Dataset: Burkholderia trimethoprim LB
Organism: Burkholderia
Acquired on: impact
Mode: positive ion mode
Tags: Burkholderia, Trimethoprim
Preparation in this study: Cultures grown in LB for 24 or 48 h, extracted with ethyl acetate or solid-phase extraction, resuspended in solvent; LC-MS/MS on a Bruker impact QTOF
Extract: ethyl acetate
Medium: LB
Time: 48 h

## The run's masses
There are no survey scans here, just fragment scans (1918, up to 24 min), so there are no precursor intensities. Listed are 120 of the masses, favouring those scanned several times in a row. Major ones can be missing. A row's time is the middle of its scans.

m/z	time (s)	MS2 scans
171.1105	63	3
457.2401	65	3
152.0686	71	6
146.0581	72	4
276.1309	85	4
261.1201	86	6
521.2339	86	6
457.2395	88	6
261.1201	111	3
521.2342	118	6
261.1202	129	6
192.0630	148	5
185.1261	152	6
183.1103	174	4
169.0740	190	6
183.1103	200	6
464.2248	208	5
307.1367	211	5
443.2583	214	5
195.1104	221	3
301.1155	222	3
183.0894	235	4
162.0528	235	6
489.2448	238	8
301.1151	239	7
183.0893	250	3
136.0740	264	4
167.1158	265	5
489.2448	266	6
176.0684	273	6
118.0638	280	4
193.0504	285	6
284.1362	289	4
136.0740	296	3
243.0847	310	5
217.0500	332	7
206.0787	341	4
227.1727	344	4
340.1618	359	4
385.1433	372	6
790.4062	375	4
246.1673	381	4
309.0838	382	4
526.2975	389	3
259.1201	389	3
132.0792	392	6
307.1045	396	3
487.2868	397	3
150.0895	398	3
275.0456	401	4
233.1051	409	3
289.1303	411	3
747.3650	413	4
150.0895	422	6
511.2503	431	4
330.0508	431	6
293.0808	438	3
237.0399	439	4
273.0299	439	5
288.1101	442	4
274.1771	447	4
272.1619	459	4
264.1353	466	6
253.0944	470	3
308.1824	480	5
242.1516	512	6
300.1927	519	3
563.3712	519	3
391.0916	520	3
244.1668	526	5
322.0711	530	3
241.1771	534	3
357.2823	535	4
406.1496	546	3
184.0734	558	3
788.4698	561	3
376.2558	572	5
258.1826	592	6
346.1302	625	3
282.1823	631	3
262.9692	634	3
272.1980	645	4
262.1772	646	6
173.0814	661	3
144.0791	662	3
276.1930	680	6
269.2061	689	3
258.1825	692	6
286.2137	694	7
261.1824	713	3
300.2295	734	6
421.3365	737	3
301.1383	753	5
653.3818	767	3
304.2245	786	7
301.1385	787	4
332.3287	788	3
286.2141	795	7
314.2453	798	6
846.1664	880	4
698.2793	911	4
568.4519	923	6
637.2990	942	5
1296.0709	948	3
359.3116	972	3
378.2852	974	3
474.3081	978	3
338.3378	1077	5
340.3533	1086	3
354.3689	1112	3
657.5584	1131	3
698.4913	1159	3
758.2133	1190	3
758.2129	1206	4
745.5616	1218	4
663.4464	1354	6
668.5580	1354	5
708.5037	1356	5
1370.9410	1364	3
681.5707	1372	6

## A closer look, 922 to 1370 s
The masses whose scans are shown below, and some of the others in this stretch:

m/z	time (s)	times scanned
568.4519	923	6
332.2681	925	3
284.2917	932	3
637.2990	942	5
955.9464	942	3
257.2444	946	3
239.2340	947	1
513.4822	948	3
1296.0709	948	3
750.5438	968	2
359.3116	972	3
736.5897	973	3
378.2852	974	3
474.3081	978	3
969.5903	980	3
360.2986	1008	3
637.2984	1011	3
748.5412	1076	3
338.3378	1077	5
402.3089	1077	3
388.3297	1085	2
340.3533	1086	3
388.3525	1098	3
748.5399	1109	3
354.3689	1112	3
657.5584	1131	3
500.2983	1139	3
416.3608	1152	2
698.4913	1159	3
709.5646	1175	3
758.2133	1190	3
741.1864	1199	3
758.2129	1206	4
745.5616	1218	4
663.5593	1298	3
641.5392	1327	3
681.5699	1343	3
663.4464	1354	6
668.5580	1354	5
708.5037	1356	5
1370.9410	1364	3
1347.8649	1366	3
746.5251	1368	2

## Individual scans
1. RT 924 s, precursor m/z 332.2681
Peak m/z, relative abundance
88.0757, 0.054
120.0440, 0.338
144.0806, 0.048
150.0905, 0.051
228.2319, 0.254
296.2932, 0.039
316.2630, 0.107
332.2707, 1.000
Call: Best ion formula, uncertain: C19H39ClNO+. This scan alone may not settle the call.

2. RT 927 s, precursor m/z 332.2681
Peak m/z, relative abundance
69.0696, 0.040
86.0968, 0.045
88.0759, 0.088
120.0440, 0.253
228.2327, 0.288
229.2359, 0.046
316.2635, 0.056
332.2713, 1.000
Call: Likely formula C19H38ClNO ([M+H]+, ion C19H39ClNO+). This scan alone may not settle the call.
Fragment ions: 69.0696: C5H9+; 86.0968: C5H12N+; 88.0759: C4H10NO+; 228.2327: C14H30NO+ (C5H9Cl lost); 332.2713: precursor

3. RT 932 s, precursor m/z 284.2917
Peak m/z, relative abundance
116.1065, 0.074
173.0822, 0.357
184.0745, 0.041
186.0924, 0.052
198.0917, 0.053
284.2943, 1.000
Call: The ion is C18H38NO+.

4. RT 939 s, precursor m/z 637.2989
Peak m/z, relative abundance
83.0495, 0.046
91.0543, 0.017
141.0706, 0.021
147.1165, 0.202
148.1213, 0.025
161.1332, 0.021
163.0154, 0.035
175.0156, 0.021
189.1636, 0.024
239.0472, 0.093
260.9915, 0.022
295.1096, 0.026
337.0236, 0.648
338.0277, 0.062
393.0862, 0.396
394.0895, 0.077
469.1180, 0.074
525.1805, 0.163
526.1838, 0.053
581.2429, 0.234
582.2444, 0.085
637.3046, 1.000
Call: Best ion formula, uncertain: C33H51O8P2+.
Fragment ions: 83.0495: C5H7O+; 147.1165: C11H15+; 163.0154: C5H8O4P+; 239.0472: C11H12O4P+; 337.0236: C11H15O8P2+; 393.0862: C15H23O8P2+; 469.1180: C21H27O8P2+ (C12H24 lost); 525.1805: C25H35O8P2+ (C8H16 lost); 581.2429: C29H43O8P2+ (C4H8 lost); 637.3046: precursor
Chance of each structure for C33H50O8P2 [M+H]+: CC(C)(C)c1ccc(OP2(=O)OCC3(CO2)COP(=O)(Oc2ccc(C(C)(C)C)cc2C(C)(C)C)OC3)c(C(C)(C)C)c1: 47%; not listed: 53%

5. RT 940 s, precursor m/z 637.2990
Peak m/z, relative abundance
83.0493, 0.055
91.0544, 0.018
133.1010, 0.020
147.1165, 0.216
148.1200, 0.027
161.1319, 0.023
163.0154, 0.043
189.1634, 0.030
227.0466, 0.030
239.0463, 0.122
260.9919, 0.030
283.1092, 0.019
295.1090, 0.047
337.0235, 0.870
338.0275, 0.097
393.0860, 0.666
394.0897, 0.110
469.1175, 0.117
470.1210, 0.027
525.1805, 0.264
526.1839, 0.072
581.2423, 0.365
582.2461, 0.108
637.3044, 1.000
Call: Best ion formula, uncertain: C33H51O8P2+.
Fragment ions: 83.0493: C5H7O+; 147.1165: C11H15+; 163.0154: C5H8O4P+; 239.0463: C11H12O4P+; 295.1090: C15H20O4P+; 337.0235: C11H15O8P2+; 393.0860: C15H23O8P2+; 469.1175: C21H27O8P2+ (C12H24 lost); 525.1805: C25H35O8P2+ (C8H16 lost); 581.2423: C29H43O8P2+ (C4H8 lost); 637.3044: precursor
Chance of each structure for C33H50O8P2 [M+H]+: CC(C)(C)c1ccc(OP2(=O)OCC3(CO2)COP(=O)(Oc2ccc(C(C)(C)C)cc2C(C)(C)C)OC3)c(C(C)(C)C)c1: 47%; not listed: 53%

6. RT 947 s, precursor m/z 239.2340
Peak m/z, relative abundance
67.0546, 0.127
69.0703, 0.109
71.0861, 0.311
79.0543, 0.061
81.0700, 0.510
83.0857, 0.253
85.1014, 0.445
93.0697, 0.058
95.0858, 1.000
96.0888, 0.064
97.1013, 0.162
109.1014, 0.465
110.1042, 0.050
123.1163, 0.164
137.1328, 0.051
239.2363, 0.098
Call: The ion is C16H31O+. Possibly formed in the source.
Fragment ions: 67.0546: C5H7+ (C11H24O lost); 69.0703: C5H9+ (C11H22O lost); 71.0861: C5H11+ (C11H20O lost); 79.0543: C6H7+; 81.0700: C6H9+ (C10H22O lost); 83.0857: C6H11+ (C10H20O lost); 85.1014: C6H13+ (C10H18O lost); 93.0697: C7H9+; 95.0858: C7H11+ (C9H20O lost); 97.1013: C7H13+ (C9H18O lost); 109.1014: C8H13+ (C8H18O lost); 123.1163: C9H15+ (C7H16O lost); 137.1328: C10H17+ (C6H14O lost); 239.2363: precursor

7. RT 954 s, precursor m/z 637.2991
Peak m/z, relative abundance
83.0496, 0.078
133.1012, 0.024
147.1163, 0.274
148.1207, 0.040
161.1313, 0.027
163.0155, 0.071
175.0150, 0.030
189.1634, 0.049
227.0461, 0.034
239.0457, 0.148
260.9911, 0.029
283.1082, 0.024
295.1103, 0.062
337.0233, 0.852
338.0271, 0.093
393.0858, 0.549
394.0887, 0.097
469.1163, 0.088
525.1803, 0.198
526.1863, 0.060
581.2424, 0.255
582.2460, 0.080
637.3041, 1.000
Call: Likely formula C33H50O8P2 ([M+H]+, ion C33H51O8P2+).
Fragment ions: 83.0496: C5H7O+; 147.1163: C11H15+; 163.0155: C5H8O4P+; 189.1634: C14H21+; 239.0457: C11H12O4P+; 295.1103: C22H15O+; 337.0233: C11H15O8P2+; 393.0858: C15H23O8P2+; 469.1163: C21H27O8P2+ (C12H24 lost); 525.1803: C25H35O8P2+ (C8H16 lost); 581.2424: C29H43O8P2+ (C4H8 lost); 637.3041: precursor
Chance of each structure for C33H50O8P2 [M+H]+: CC(C)(C)c1ccc(OP2(=O)OCC3(CO2)COP(=O)(Oc2ccc(C(C)(C)C)cc2C(C)(C)C)OC3)c(C(C)(C)C)c1: 48%; not listed: 52%

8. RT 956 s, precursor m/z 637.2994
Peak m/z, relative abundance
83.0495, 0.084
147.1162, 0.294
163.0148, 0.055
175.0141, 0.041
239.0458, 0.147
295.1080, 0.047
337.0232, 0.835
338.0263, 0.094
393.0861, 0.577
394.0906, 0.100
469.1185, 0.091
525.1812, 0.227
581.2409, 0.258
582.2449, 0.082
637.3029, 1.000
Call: Likely formula C33H50O8P2 ([M+H]+, ion C33H51O8P2+).
Fragment ions: 83.0495: C5H7O+; 147.1162: C11H15+; 163.0148: C5H8O4P+; 239.0458: C11H12O4P+; 295.1080: C15H20O4P+; 337.0232: C11H15O8P2+; 393.0861: C15H23O8P2+; 469.1185: C21H27O8P2+ (C12H24 lost); 525.1812: C25H35O8P2+ (C8H16 lost); 581.2409: C29H43O8P2+ (C4H8 lost); 637.3029: precursor
Chance of each structure for C33H50O8P2 [M+H]+: CC(C)(C)c1ccc(OP2(=O)OCC3(CO2)COP(=O)(Oc2ccc(C(C)(C)C)cc2C(C)(C)C)OC3)c(C(C)(C)C)c1: 48%; not listed: 52%

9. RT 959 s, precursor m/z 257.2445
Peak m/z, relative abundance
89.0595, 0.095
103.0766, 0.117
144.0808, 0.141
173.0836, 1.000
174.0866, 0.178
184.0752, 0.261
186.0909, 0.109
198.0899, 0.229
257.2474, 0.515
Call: Best ion formula, uncertain: C16H33O2+.

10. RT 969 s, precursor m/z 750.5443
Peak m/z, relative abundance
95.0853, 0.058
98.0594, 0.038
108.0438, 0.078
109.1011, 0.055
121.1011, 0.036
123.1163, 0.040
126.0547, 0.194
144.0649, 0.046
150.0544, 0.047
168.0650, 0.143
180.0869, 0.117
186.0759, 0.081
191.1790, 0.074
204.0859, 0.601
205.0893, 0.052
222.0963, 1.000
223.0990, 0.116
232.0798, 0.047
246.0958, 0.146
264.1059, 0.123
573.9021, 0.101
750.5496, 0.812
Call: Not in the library, but it fragments like Bacteriohopanetetrol carbapseudopentose ether (CC(CCC(O)C(O)C(O)COC1C(N)C(O)C(O)C1(O)CO)C1CCC2(C)C1CCC1(C)C2CCC2C3(C)CCCC(C)(C)C3CCC21C) offset by +42.0106 = +C2H2O. Formula C43H75NO9, [M+H]+. The scaffold is a hypothesis.
Fragment ions: 95.0853: C7H11+; 109.1011: C8H13+; 123.1163: C9H15+; 126.0547: C6H8NO2+; 144.0649: C6H10NO3+; 180.0869: C6H14NO5+; 191.1790: C14H23+; 204.0859: C8H14NO5+; 222.0963: C8H16NO6+; 750.5496: precursor

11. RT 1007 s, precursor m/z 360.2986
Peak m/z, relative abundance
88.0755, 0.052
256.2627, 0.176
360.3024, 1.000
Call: Likely formula C21H42ClNO ([M+H]+, ion C21H43ClNO+). This scan alone may not settle the call.
Fragment ions: 88.0755: C4H10NO+; 256.2627: C16H34NO+ (C5H9Cl lost); 360.3024: precursor
Chance of each structure for C21H42ClNO [M+H]+: CCCCCCCCCCCCCCCC(=O)NCCCCCCl (in silico): 20%; not listed: 80%

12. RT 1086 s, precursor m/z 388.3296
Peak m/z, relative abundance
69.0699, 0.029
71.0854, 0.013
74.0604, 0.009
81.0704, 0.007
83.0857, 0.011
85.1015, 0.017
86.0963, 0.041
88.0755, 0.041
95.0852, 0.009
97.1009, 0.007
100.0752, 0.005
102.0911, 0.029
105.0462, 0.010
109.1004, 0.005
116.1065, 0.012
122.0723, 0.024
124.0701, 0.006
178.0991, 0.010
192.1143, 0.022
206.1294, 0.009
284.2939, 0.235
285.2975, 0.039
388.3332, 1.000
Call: The ion is C23H47ClNO+.
Fragment ions: 69.0699: C5H9+; 71.0854: C5H11+; 83.0857: C6H11+; 85.1015: C6H13+; 86.0963: C5H12N+; 88.0755: C4H10NO+; 102.0911: C5H12NO+; 105.0462: C5H10Cl+; 116.1065: C6H14NO+; 122.0723: C5H13ClN+; 178.0991: C8H17ClNO+; 192.1143: C9H19ClNO+ (C14H28 lost); 284.2939: C18H38NO+ (C5H9Cl lost); 388.3332: precursor

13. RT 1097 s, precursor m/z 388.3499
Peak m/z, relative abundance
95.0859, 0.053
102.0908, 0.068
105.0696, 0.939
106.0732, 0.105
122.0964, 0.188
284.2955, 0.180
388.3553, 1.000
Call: Best ion formula, uncertain: C24H47NNaO+. Another ion of the same compound would help confirm this.
Fragment ions: 95.0859: C7H11+; 102.0908: C5H12NO+; 105.0696: C8H9+; 122.0964: C8H12N+; 388.3553: precursor

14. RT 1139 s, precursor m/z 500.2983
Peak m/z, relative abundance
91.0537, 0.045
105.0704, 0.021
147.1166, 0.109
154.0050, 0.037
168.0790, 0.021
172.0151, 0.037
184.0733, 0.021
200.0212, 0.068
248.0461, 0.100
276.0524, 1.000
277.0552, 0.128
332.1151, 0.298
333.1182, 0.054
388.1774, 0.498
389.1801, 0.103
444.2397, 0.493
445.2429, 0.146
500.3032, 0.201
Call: Losses from the precursor: C4H8 to 444.2397. Small ions: 147.1166 C11H15+. No confident formula. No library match.

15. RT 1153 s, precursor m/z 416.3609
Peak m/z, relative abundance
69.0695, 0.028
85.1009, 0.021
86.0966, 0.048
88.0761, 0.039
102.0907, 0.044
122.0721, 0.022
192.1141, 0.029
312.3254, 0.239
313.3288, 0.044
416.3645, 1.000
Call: Likely formula C25H50ClNO ([M+H]+, ion C25H51ClNO+). Likely class: Fatty Acyls.
Fragment ions: 69.0695: C5H9+; 85.1009: C6H13+; 86.0966: C5H12N+; 88.0761: C4H10NO+; 102.0907: C5H12NO+; 122.0721: C5H13ClN+; 192.1141: C9H19ClNO+; 312.3254: C20H42NO+ (C5H9Cl lost); 416.3645: precursor
Chance of each structure for C25H50ClNO [M+H]+: CCCCCCCCCCCCCCCCCCCC(=O)NCCCCCCl (in silico): 21%; not listed: 79%

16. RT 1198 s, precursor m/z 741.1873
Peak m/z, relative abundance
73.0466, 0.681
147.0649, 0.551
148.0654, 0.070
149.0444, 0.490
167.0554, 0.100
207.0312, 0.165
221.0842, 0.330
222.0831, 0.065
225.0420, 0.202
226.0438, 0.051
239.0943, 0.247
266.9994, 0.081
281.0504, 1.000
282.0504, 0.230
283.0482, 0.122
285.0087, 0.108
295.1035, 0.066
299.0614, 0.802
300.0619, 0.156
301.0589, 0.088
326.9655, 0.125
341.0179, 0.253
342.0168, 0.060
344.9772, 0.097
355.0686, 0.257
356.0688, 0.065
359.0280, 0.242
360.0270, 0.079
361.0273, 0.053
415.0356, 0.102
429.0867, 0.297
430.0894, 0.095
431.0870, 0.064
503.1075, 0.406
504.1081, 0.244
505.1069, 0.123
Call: Small ions: 149.0444 C5H9O5+, 147.0649 C6H11O4+. No confident formula. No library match.

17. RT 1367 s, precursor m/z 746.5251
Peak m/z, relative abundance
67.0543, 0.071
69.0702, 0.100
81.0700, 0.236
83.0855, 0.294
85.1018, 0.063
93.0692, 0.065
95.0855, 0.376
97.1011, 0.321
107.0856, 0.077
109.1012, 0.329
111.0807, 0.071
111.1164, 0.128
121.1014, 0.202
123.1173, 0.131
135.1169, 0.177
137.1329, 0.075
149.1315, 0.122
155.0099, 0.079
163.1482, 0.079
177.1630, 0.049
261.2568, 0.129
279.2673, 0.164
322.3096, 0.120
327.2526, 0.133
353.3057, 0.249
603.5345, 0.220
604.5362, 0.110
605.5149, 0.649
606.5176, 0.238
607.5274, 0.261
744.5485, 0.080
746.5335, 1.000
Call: Likely formula C40H76NO9P ([M+H]+, ion C40H77NO9P+). Likely class: Glycerophospholipids.
Fragment ions: 67.0543: C5H7+; 69.0702: C5H9+; 81.0700: C6H9+; 83.0855: C6H11+; 85.1018: C6H13+; 93.0692: C7H9+; 95.0855: C7H11+; 97.1011: C7H13+; 107.0856: C8H11+; 109.1012: C8H13+; 111.0807: C7H11O+; 111.1164: C8H15+; 121.1014: C9H13+; 123.1173: C9H15+; 135.1169: C10H15+; 137.1329: C10H17+; 149.1315: C11H17+; 155.0099: C3H8O5P+; 163.1482: C12H19+; 177.1630: C13H21+; 261.2568: C19H33+; 279.2673: C19H35O+; 322.3096: C21H40NO+; 327.2526: C19H35O4+; 353.3057: C22H41O3+; 603.5345: C39H71O4+ (CH6NO5P lost); 605.5149: C38H69O5+ (C2H8NO4P lost); 607.5274: C38H71O5+ (C2H6NO4P lost); 746.5335: precursor

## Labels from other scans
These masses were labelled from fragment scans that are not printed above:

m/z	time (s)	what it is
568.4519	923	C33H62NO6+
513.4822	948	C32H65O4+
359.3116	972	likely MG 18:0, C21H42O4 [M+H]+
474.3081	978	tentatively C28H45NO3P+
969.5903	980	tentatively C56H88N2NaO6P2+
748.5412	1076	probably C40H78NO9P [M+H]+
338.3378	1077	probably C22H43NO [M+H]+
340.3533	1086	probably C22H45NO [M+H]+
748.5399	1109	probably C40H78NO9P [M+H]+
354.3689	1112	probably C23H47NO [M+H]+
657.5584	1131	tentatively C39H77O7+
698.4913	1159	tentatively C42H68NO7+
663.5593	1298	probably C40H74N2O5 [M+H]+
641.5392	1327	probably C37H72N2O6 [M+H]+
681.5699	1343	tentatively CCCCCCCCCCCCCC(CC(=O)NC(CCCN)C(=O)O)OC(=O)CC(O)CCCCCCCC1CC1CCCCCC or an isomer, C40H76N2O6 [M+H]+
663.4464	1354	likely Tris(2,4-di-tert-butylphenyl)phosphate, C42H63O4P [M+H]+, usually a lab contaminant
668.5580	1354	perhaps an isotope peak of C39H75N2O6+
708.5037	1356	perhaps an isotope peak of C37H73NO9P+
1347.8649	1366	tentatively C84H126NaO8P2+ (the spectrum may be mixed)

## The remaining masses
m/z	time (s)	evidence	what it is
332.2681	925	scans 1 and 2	probably C19H38ClNO [M+H]+
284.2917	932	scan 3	probably C18H38NO+
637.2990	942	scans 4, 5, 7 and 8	probably C33H50O8P2 [M+H]+
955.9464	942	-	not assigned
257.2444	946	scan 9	tentatively C16H33O2+
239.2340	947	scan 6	C16H31O+
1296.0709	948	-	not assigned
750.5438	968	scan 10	probably C43H75NO9 [M+H]+
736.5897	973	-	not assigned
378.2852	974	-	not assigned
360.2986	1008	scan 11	probably C21H42ClNO [M+H]+
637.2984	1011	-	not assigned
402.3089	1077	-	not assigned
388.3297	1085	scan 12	C23H47ClNO+
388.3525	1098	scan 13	tentatively C24H47NNaO+
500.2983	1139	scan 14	not assigned
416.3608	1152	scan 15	probably C25H50ClNO [M+H]+
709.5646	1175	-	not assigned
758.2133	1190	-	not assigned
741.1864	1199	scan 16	not assigned
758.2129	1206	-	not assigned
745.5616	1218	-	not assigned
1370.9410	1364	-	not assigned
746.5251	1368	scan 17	probably C40H76NO9P [M+H]+